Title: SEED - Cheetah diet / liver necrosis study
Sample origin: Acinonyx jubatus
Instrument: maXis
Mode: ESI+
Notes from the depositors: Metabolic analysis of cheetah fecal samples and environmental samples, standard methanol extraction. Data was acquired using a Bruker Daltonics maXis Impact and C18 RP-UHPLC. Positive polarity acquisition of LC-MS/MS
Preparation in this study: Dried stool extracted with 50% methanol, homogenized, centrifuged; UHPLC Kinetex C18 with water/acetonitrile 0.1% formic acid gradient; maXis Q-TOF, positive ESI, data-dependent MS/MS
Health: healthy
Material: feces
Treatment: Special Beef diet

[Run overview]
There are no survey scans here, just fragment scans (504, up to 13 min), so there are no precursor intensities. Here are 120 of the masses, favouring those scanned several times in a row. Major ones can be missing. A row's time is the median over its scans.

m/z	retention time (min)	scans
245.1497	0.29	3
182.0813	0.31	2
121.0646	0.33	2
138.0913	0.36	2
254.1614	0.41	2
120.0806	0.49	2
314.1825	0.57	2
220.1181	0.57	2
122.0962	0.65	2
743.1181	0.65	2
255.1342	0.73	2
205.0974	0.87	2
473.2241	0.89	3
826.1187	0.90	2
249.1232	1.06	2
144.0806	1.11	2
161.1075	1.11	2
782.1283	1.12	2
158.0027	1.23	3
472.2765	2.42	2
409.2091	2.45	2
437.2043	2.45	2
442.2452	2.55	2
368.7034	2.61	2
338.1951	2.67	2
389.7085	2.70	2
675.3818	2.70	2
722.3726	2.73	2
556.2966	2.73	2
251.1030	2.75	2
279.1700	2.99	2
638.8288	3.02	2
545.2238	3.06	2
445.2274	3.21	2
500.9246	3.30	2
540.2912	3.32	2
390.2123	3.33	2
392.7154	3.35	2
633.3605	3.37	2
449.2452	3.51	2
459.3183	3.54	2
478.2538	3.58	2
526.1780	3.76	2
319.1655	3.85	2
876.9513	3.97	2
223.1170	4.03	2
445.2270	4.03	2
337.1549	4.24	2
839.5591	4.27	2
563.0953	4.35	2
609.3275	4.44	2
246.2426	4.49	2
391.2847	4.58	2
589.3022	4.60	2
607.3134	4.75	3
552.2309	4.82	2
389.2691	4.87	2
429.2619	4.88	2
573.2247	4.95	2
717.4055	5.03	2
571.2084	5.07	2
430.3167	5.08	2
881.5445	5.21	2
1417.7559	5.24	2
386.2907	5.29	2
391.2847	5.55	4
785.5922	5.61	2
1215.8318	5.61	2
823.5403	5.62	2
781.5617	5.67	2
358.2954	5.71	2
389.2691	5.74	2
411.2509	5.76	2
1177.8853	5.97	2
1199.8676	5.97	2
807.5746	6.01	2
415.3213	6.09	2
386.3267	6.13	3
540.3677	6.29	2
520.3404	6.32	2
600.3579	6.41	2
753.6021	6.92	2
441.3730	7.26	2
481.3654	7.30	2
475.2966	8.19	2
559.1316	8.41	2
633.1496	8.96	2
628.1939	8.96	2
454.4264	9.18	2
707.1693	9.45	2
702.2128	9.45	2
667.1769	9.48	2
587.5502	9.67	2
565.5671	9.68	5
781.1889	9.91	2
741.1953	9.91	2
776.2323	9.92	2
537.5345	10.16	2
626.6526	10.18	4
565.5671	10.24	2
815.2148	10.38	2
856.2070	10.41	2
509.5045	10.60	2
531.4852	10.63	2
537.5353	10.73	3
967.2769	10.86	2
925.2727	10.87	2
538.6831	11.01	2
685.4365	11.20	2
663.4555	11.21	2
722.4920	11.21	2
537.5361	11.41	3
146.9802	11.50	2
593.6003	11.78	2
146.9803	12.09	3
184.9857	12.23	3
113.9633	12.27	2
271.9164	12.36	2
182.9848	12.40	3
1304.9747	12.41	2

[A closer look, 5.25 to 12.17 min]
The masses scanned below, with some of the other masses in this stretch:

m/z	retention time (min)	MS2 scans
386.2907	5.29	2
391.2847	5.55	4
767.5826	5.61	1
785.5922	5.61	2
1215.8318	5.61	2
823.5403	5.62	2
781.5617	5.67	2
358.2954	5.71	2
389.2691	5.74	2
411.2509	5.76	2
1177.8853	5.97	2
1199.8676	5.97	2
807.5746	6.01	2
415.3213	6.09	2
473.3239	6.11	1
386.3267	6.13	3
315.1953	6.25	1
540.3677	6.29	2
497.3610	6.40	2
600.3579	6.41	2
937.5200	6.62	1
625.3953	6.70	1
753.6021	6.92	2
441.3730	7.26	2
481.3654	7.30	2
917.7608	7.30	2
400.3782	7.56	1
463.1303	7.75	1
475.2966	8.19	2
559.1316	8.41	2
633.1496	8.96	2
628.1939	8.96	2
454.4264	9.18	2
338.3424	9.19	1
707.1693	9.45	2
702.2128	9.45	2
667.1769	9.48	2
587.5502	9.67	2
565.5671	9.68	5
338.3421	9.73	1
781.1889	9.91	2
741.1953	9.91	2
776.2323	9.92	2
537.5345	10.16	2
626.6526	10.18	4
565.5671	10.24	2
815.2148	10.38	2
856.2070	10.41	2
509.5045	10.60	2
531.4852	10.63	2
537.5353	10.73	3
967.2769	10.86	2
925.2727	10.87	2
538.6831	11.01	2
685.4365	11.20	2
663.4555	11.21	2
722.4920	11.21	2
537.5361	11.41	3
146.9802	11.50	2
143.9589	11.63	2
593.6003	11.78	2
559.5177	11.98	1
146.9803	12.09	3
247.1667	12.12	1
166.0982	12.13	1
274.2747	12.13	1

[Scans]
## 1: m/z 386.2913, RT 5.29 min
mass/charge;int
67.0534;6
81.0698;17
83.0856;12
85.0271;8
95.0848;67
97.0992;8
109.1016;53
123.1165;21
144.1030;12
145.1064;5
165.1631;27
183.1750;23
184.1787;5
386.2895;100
Composition C21H40NO5+; not identified further. Estimated probability 1.00.
Assigned peaks: 67.0534 C5H7+ | 81.0698 C6H9+ | 83.0856 C6H11+ | 95.0848 C7H11+ | 109.1016 C8H13+ | 123.1165 C9H15+ | 165.1631 C12H21+ | 183.1750 C12H23O+ | 386.2895 C21H40NO5+ (precursor)

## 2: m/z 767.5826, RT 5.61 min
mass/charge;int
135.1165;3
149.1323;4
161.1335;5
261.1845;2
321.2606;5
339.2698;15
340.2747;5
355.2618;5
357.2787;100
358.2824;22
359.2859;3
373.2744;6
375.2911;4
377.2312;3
Composition C48H79O7+; not identified further. Another ion of the same compound would help confirm this. Estimated probability 0.98.
Assigned peaks: 355.2618 C24H35O2+ | 357.2787 C24H37O2+ | 373.2744 C24H37O3+

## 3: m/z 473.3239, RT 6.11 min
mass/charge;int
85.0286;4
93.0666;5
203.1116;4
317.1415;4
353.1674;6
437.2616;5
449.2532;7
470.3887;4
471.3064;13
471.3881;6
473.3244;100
Tentative composition C27H46NaO5+. This scan alone may not settle the call.

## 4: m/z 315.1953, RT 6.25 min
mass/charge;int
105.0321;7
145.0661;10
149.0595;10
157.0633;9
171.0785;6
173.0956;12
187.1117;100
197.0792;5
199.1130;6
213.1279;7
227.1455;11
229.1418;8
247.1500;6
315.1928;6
[M+H]+ of C20H26O3; best candidate, uncertain: CC(C)c1ccc2c(c1)C(=O)CC1C(C)(C(=O)O)CCCC21C. Estimated probability 0.62. Class: Prenol lipids. This scan alone may not settle the call.
Ranked candidates for C20H26O3 [M+H]+: CC(C)c1ccc2c(c1)C(=O)CC1C(C)(C(=O)O)CCCC21C (0.62) | CC(C)c1ccc2c(c1)C(=O)CC1C(C)(C)CCCC21C(=O)O (0.05) | CC(C)c1ccc2c(c1)C(=O)CC1C(C)(OC=O)CCCC21C (0.05) | CC(C)c1ccc2c(c1)CC(=O)C1C(C)(C(=O)O)CCCC21C (0.04) | CC(C)c1ccc2c(c1)C(=O)CC1(C)C(C(=O)O)CCCC21C (0.04) | something else (0.20)
Assigned peaks: 149.0595 C9H9O2+ | 173.0956 C12H13O+ | 187.1117 C13H15O+ | 213.1279 C15H17O+ | 315.1928 C20H27O3+ (precursor)

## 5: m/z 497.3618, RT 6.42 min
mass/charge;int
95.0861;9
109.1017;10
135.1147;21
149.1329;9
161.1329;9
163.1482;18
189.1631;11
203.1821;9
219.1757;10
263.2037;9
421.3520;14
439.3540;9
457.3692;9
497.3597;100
Tentative composition C30H50NaO4+. Estimated probability 0.65.
Assigned peaks: 95.0861 C7H11+ | 109.1017 C8H13+ | 149.1329 C11H17+ | 161.1329 C12H17+ | 163.1482 C12H19+ | 189.1631 C14H21+ | 439.3540 C28H48NaO2+ | 497.3597 C30H50NaO4+ (precursor)

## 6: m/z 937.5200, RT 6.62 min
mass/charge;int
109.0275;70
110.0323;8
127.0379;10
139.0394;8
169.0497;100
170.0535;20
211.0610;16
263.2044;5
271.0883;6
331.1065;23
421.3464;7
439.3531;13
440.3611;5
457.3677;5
Tentative composition C49H77O17+. This scan alone may not settle the call. Estimated probability 0.67.
Assigned peaks: 109.0275 C6H5O2+ | 127.0379 C6H7O3+ | 139.0394 C7H7O3+ | 169.0497 C8H9O4+ | 421.3464 C30H45O+ | 457.3677 C30H49O3+

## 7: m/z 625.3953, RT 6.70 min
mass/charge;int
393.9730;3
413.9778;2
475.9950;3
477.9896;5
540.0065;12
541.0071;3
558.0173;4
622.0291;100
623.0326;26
Tentative composition C34H57O10+. The call may need more than this one scan. Some main peaks are unassigned, so the spectrum may be mixed.

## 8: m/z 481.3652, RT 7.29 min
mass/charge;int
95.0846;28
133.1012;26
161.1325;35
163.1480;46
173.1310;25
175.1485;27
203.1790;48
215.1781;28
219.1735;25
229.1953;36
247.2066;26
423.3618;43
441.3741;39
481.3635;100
Ion C30H50NaO3+, likely [M+Na]+ of C30H50O3; structure open. Estimated probability 0.86.
Assigned peaks: 95.0846 C7H11+ | 133.1012 C10H13+ | 161.1325 C12H17+ | 163.1480 C12H19+ | 175.1485 C13H19+ | 203.1790 C15H23+ | 219.1735 C15H23O+ | 229.1953 C17H25+ | 423.3618 C30H47O+ | 481.3635 C30H50NaO3+ (precursor)

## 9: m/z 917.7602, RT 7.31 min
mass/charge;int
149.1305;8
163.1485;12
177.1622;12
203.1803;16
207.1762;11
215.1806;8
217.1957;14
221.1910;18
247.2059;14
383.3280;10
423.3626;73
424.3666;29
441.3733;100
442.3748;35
Composition C60H101O6+; not identified further. This scan alone may not settle the call. Estimated probability 0.92.
Assigned peaks: 163.1485 C12H19+ | 217.1957 C16H25+ | 247.2059 C17H27O+ | 423.3626 C30H47O+ | 441.3733 C30H49O2+

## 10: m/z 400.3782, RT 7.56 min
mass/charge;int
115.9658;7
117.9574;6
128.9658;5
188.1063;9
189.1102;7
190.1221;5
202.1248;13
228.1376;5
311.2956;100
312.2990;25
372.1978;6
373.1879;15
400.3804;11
Tentative composition C24H50NO3+.

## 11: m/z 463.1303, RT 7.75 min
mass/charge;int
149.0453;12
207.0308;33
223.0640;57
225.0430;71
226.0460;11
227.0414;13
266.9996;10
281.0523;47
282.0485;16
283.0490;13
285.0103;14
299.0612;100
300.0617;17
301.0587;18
Formula: undetermined. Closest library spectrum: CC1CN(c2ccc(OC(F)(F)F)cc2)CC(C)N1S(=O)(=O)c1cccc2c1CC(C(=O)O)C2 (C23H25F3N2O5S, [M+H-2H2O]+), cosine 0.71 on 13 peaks; too weak to name it.

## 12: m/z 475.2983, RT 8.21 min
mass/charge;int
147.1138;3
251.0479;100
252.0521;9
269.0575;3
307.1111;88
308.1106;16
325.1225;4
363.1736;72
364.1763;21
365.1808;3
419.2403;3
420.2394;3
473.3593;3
Composition C28H44O4P+; not identified further. This scan alone may not settle the call.

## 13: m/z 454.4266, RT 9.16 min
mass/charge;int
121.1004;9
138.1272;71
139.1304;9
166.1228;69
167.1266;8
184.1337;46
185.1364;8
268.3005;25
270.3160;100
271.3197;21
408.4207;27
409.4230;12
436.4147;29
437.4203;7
[M+H]+ of C28H55NO3; a weak lead is 10-(octadecylamino)-10-oxodecanoic acid, CCCCCCCCCCCCCCCCCCNC(=O)CCCCCCCCC(=O)O or something close to it. Estimated probability 0.69. Class: Fatty Acyls.
Assigned peaks: 121.1004 C9H13+ | 138.1272 C9H16N+ | 166.1228 C10H16NO+ | 184.1337 C10H18NO2+ | 268.3005 C18H38N+ | 270.3160 C18H40N+ | 408.4207 C27H54NO+ | 436.4147 C28H54NO2+

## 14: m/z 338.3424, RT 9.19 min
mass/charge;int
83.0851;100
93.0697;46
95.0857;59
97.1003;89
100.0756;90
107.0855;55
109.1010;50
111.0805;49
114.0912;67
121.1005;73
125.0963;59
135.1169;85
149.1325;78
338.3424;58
Ion C22H44NO+, likely [M+H]+ of C22H43NO; structure open. Estimated probability 0.96. Class: Fatty Acyls.
Assigned peaks: 83.0851 C6H11+ | 93.0697 C7H9+ | 95.0857 C7H11+ | 97.1003 C7H13+ | 100.0756 C5H10NO+ | 107.0855 C8H11+ | 109.1010 C8H13+ | 111.0805 C7H11O+ | 114.0912 C6H12NO+ | 121.1005 C9H13+ | 125.0963 C8H13O+ | 135.1169 C10H15+ | 149.1325 C11H17+ | 338.3424 C22H44NO+ (precursor)

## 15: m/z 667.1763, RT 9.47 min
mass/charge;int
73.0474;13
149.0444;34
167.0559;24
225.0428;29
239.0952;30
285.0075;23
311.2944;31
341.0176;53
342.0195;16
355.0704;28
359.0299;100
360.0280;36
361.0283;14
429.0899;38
Reads as siloxane background ion. Estimated probability 0.95.

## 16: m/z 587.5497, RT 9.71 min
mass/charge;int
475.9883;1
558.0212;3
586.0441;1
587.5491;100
Composition C36H72N2NaO2+; not identified further. Another ion of the same compound would help confirm this.

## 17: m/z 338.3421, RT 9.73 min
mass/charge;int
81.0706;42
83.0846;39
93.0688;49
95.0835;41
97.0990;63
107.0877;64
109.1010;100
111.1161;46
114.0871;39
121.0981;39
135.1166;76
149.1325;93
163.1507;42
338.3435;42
Ion C22H44NO+, likely [M+H]+ of C22H43NO; structure open. This scan alone may not settle the call. Estimated probability 0.73.
Assigned peaks: 81.0706 C6H9+ | 83.0846 C6H11+ | 93.0688 C7H9+ | 109.1010 C8H13+ | 111.1161 C8H15+ | 135.1166 C10H15+ | 149.1325 C11H17+ | 338.3435 C22H44NO+ (precursor)

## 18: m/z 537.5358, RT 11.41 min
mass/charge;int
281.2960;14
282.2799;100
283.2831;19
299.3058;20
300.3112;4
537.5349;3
[M+H]+ of C34H68N2O2; a weak lead is N-[2-(hexadecanoylamino)ethyl]hexadecanamide, CCCCCCCCCCCCCCCC(=O)NCCNC(=O)CCCCCCCCCCCCCCC or something close to it. Estimated probability 0.68. Class: Fatty Acyls.
Assigned peaks: 282.2799 C18H36NO+ | 299.3058 C18H39N2O+ | 537.5349 C34H69N2O2+ (precursor)

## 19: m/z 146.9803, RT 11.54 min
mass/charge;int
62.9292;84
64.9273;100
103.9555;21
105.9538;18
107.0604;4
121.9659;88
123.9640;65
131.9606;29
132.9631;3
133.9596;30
Reads as inorganic or metal-containing ion. Estimated probability 0.80.

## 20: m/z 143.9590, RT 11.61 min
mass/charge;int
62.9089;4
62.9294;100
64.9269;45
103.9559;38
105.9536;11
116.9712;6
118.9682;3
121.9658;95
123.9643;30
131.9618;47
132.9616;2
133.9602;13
Reads as inorganic or metal-containing ion. Estimated probability 0.80.

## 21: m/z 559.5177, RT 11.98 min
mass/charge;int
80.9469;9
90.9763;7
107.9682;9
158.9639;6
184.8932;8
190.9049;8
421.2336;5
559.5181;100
Reads as inorganic or metal-containing ion. Estimated probability 0.80.

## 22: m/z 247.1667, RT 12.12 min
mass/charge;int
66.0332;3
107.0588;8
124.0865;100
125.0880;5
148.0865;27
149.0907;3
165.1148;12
Tentative composition C12H19N6+. Estimated probability 0.74.
Assigned peaks: 124.0865 C6H10N3+ | 148.0865 C8H10N3+

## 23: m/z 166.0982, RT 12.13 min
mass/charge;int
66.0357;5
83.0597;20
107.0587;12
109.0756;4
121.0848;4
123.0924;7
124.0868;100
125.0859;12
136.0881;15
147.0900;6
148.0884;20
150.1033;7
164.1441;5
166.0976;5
Ion C8H12N3O+, likely [M+H]+ of C8H11N3O; structure open. This scan alone may not settle the call. Estimated probability 0.74.
Assigned peaks: 83.0597 C4H7N2+ | 123.0924 C7H11N2+ | 124.0868 C6H10N3+ | 166.0976 C8H12N3O+ (precursor)

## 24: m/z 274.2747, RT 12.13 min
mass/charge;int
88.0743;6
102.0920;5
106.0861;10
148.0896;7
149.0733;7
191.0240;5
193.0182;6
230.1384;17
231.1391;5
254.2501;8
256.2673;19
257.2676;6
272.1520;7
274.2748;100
Composition C16H36NO2+; not identified further. This scan alone may not settle the call.

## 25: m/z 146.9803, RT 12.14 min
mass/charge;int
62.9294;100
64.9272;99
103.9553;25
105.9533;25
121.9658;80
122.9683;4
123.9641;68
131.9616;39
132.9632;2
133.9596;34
Reads as inorganic or metal-containing ion. Estimated probability 0.80.

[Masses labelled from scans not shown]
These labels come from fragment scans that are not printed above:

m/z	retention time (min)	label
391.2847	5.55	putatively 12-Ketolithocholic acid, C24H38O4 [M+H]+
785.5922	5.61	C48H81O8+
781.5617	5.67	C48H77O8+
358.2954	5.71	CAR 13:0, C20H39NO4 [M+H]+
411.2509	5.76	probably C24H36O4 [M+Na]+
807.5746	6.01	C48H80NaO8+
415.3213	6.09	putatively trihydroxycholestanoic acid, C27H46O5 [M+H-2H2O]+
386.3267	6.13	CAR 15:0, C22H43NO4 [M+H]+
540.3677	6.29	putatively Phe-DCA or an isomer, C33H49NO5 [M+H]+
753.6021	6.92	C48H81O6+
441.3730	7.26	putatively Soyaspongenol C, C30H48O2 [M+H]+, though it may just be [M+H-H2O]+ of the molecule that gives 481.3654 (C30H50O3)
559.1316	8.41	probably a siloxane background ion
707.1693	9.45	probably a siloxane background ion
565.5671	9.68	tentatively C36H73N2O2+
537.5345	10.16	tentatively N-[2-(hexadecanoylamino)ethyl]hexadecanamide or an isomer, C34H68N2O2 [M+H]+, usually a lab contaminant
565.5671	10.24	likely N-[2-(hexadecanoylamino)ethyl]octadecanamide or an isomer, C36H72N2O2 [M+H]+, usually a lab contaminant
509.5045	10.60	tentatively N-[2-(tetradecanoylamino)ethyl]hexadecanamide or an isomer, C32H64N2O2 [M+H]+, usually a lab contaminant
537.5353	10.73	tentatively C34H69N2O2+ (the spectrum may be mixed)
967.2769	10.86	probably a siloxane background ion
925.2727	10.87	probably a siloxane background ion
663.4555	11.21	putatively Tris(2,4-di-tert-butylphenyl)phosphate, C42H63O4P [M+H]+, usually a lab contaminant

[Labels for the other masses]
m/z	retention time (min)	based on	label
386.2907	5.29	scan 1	C21H40NO5+
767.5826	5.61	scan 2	probably C48H79O7+
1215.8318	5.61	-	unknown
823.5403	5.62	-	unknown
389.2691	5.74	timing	probably [M+H]+ of the molecule that gives 411.2509 (C24H36O4)
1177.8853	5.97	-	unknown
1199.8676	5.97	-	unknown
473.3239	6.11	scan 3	tentatively C27H46NaO5+
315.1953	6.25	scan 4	tentatively CC(C)c1ccc2c(c1)C(=O)CC1C(C)(C(=O)O)CCCC21C, C20H26O3 [M+H]+
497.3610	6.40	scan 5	tentatively C30H50NaO4+
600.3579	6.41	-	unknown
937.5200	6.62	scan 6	tentatively C49H77O17+
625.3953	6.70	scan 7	tentatively C34H57O10+ (the spectrum may be mixed)
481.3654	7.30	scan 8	probably C30H50O3 [M+Na]+
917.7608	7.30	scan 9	probably C60H101O6+
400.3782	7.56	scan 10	tentatively C24H50NO3+
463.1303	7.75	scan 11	unknown
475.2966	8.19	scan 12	probably C28H44O4P+
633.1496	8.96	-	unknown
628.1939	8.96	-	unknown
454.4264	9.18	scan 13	tentatively 10-(octadecylamino)-10-oxodecanoic acid or an isomer, C28H55NO3 [M+H]+, usually a lab contaminant
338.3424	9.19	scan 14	probably C22H43NO [M+H]+
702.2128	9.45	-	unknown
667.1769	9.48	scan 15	probably a siloxane background ion
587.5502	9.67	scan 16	probably C36H72N2NaO2+
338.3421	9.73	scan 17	probably C22H43NO [M+H]+
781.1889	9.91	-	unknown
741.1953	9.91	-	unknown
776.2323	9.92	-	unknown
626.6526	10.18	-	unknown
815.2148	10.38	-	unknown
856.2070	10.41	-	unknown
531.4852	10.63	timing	probably [M+Na]+ of the molecule that gives 509.5045 (C32H64N2O2), usually a lab contaminant
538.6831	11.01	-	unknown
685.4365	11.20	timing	probably [M+Na]+ of the molecule that gives 663.4555 (putatively Tris(2,4-di-tert-butylphenyl)phosphate), usually a lab contaminant
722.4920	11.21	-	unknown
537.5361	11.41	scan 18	tentatively N-[2-(hexadecanoylamino)ethyl]hexadecanamide or an isomer, C34H68N2O2 [M+H]+, usually a lab contaminant
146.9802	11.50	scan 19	probably an inorganic or metal-containing ion
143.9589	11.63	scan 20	probably an inorganic or metal-containing ion
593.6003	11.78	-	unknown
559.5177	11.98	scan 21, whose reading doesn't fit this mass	unknown
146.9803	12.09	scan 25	probably an inorganic or metal-containing ion
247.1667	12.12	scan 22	tentatively C12H19N6+
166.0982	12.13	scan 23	probably C8H11N3O [M+H]+
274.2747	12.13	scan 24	probably C16H36NO2+

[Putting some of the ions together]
- At 5.76 min, 2 masses probably come from one molecule, C24H36O4: 411.2509 [M+Na]+ and 389.2691 [M+H]+.
- At 10.60 min, 2 masses probably come from one molecule, tentatively N-[2-(tetradecanoylamino)ethyl]hexadecanamide or an isomer (C32H64N2O2), usually a lab contaminant: 509.5045 [M+H]+ and 531.4852 [M+Na]+.
- At 11.21 min, 2 masses probably come from one molecule, putatively Tris(2,4-di-tert-butylphenyl)phosphate (C42H63O4P), usually a lab contaminant: 663.4555 [M+H]+ and 685.4365 [M+Na]+.